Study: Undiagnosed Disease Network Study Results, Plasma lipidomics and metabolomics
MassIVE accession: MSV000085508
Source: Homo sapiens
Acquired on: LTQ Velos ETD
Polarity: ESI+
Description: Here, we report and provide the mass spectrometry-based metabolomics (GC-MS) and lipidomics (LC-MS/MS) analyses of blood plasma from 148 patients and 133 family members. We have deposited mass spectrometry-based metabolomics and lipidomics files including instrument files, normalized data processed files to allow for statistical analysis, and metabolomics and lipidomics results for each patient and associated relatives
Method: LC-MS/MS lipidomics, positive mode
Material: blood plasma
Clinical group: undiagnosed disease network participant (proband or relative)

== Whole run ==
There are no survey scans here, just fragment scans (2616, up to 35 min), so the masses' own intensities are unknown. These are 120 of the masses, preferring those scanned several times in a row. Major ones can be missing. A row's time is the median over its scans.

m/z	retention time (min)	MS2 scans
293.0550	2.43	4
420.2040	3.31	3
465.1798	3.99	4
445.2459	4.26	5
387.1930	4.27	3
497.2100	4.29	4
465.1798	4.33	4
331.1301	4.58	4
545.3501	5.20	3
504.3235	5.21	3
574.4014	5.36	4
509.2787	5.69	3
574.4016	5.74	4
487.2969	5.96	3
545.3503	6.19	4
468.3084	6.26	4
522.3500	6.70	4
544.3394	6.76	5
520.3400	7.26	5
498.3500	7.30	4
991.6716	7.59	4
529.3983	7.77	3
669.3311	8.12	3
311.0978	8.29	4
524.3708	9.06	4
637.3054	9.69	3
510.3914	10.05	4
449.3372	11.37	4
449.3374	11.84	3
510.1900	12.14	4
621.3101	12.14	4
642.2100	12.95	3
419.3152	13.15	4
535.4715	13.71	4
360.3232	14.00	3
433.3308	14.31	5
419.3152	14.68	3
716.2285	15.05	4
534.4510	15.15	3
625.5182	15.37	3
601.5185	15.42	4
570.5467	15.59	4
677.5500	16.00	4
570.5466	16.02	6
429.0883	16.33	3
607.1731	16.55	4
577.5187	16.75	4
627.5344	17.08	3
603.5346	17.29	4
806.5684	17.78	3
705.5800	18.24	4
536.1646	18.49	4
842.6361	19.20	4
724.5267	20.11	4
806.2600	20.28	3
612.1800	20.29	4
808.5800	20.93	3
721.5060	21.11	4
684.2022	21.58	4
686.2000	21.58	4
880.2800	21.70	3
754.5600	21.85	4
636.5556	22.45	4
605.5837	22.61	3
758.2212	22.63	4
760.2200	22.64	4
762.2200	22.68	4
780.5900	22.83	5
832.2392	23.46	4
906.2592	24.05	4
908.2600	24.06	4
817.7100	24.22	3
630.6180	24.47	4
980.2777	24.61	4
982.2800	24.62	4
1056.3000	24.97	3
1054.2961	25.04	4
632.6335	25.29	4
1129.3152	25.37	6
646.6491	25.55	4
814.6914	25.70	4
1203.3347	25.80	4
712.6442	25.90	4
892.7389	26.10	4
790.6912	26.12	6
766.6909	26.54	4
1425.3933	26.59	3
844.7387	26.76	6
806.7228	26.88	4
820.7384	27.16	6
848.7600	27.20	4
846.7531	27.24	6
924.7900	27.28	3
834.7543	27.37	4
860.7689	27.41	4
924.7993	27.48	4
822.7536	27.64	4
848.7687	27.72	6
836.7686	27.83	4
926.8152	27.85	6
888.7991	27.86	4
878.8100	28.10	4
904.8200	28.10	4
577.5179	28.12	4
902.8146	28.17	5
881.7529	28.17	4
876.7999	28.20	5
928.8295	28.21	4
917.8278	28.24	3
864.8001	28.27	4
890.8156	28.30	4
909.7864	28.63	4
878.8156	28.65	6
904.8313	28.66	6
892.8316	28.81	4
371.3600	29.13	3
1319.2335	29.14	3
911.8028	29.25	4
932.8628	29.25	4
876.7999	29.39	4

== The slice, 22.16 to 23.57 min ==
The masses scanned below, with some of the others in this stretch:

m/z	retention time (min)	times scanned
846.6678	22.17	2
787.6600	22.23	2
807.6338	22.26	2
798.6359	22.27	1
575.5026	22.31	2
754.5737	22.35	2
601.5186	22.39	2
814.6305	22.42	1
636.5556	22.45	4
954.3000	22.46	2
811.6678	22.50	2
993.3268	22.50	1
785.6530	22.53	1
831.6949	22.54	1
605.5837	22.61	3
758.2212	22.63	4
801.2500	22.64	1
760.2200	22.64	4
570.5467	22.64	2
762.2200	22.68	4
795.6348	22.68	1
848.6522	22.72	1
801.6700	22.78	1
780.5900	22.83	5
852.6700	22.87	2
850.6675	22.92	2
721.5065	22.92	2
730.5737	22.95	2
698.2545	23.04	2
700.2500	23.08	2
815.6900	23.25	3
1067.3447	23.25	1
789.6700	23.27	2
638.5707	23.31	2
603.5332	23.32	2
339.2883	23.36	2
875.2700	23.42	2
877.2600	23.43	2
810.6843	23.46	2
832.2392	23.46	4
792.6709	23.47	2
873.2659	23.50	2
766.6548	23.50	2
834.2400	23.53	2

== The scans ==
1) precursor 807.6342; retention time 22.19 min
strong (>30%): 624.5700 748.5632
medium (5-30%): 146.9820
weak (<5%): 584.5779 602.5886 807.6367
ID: A weak lead: SM 40:2;O2, C45H89N2O6P, [M+Na]+.
Peak formulas, by exact mass:
- 807.6367 = C45H89N2NaO6P+ (precursor)
- 748.5632 = C42H80NNaO6P+ loss of C3H9N
- 146.9820 = C2H5NaO4P+

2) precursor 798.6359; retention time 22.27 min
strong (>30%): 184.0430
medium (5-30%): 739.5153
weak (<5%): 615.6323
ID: Tentative composition C46H89NO7P+. This scan alone may not settle the call.

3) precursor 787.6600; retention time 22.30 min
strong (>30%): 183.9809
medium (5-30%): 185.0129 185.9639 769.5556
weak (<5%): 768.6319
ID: Tentative composition C45H90N2O6P+. What was isolated is the M+2 isotope of that ion.

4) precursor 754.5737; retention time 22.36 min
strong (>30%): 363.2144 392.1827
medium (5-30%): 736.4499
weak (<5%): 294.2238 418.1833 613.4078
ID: Composition C43H81NO7P+; not identified further. Likely class: Glycerophospholipids. This scan alone may not settle the call.
Peak formulas, by exact mass:
- 392.1827 = C17H31NO7P+

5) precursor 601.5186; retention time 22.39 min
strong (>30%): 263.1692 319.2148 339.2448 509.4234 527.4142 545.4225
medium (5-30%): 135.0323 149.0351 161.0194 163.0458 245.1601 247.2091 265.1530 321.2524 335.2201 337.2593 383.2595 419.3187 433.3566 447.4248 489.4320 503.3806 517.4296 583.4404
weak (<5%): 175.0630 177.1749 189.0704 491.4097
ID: Tentative composition C39H69O4+. This scan alone may not settle the call. Some main peaks are unassigned, so the spectrum may be mixed.

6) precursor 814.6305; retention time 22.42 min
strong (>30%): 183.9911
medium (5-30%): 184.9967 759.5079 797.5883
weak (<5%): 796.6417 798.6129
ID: Tentative composition C46H89NO8P+. Likely class: Glycerophospholipids. This scan alone may not settle the call.
Peak formulas, by exact mass:
- 183.9911 = C7H5O4P+•

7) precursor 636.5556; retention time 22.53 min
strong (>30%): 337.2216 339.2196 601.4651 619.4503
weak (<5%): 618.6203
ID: Composition C39H74NO5+; not identified further. This scan alone may not settle the call. Some main peaks are unassigned, so the spectrum may be mixed.

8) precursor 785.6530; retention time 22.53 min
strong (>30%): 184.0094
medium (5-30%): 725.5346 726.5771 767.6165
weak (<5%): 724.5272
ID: Composition C45H90N2O6P+; not identified further. This scan alone may not settle the call. Some main peaks are unassigned, so the spectrum may be mixed.

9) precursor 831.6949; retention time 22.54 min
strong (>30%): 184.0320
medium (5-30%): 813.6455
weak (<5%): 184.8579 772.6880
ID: Probably SM 42:1;O3, C47H95N2O7P, as [M+H]+. This scan alone may not settle the call.

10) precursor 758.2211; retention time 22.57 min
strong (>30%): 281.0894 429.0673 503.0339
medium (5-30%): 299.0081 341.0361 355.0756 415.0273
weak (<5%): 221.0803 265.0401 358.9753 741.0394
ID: Likely siloxane background ion. This scan alone may not settle the call.

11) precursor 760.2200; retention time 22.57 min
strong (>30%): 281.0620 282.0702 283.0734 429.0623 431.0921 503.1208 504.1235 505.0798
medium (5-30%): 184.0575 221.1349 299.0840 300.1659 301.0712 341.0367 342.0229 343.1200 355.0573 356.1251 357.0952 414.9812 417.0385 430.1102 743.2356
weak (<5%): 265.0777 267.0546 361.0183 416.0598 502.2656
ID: Likely siloxane background ion. This scan alone may not settle the call.

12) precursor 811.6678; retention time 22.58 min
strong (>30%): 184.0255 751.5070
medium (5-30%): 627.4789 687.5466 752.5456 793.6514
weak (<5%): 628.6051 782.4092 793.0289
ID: Tentative composition C47H92N2O6P+. This scan alone may not settle the call.

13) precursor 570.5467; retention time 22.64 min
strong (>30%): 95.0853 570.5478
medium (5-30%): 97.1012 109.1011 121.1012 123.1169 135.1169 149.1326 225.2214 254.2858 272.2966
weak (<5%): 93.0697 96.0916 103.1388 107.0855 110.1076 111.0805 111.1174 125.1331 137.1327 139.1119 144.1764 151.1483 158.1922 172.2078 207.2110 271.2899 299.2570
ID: Small ions: 151.1483 C11H19+, 149.1326 C11H17+, 137.1327 C10H17+, 135.1169 C10H15+, 125.1331 C9H17+, 123.1169 C9H15+, 121.1012 C9H13+, 111.1174 C8H15+, 111.0805 C7H11O+, 109.1011 C8H13+, 107.0855 C8H11+, 97.1012 C7H13+, 95.0853 C7H11+, 93.0697 C7H9+.

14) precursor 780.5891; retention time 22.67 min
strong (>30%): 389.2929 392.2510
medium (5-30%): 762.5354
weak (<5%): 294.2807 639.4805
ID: Tentative composition C45H83NO7P+.
Peak formulas, by exact mass:
- 389.2929 = C24H39NO3+•

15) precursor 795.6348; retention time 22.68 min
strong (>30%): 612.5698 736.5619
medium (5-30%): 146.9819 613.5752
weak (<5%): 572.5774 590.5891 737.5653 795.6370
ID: Likely formula C44H89N2O6P ([M+Na]+, ion C44H89N2NaO6P+).
Peak formulas, by exact mass:
- 795.6370 = C44H89N2NaO6P+ (precursor)
- 736.5619 = C41H80NNaO6P+ loss of C3H9N
- 146.9819 = C2H5NaO4P+

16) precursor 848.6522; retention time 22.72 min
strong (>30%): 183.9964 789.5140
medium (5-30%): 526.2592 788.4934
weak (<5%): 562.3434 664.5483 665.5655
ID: Tentative composition C50H91NO7P+. This scan alone may not settle the call.

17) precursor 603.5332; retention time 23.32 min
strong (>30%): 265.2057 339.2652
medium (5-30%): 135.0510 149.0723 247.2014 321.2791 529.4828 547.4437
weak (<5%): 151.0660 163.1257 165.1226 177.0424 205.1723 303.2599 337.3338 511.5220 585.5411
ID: Composition C39H71O4+; not identified further. This scan alone may not settle the call. Some main peaks are unassigned, so the spectrum may be mixed.

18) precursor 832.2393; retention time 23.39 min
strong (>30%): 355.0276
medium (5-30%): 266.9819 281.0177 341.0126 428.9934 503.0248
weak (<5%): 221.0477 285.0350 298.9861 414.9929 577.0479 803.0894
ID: Likely siloxane background ion. This scan alone may not settle the call.

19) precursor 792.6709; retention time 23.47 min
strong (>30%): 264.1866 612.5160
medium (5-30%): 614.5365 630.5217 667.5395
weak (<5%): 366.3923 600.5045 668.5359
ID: Composition C48H90NO7+; not identified further. This scan alone may not settle the call.
Peak formulas, by exact mass:
- 630.5217 = C40H70O5+•
- 614.5365 = C36H72NO6+
- 264.1866 = C20H24+•

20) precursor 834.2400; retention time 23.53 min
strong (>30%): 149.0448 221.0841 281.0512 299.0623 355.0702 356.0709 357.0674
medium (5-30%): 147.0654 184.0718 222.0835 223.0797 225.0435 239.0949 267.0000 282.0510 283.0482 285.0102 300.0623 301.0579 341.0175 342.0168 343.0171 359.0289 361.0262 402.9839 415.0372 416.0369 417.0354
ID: Small ions: 149.0448 C5H9O5+, 147.0654 C6H11O4+.

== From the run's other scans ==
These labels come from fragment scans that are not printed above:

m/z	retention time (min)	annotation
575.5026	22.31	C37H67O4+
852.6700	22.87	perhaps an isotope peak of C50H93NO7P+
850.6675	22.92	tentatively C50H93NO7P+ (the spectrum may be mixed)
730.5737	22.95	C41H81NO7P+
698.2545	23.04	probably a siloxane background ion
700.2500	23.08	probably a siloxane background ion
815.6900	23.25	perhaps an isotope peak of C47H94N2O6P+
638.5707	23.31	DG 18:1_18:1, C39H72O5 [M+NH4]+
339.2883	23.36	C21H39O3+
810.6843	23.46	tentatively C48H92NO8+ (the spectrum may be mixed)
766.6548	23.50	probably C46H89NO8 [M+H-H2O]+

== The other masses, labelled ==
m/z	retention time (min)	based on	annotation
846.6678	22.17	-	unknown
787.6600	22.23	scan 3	perhaps an isotope peak of C45H90N2O6P+
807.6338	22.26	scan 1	tentatively SM 40:2;O2, C45H89N2O6P [M+Na]+
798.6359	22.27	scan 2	tentatively C46H89NO7P+
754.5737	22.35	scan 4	probably C43H81NO7P+
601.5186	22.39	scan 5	tentatively C39H69O4+ (the spectrum may be mixed)
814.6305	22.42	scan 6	tentatively C46H89NO8P+
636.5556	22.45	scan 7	probably C39H74NO5+ (the spectrum may be mixed)
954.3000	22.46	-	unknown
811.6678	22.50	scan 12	tentatively C47H92N2O6P+
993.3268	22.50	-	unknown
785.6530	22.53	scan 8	probably C45H90N2O6P+ (the spectrum may be mixed)
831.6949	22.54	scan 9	likely SM 42:1;O3, C47H95N2O7P [M+H]+
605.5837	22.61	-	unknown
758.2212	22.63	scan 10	probably a siloxane background ion
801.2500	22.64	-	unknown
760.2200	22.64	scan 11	probably a siloxane background ion
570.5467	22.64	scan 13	unknown
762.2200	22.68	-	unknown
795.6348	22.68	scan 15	probably C44H89N2O6P [M+Na]+
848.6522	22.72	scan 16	tentatively C50H91NO7P+
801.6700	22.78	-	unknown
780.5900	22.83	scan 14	tentatively C45H83NO7P+
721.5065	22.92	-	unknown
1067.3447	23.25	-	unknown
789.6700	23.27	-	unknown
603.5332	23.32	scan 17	probably C39H71O4+ (the spectrum may be mixed)
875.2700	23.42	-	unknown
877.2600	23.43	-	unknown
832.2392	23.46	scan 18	probably a siloxane background ion
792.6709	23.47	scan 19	probably C48H90NO7+
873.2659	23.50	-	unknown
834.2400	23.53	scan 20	unknown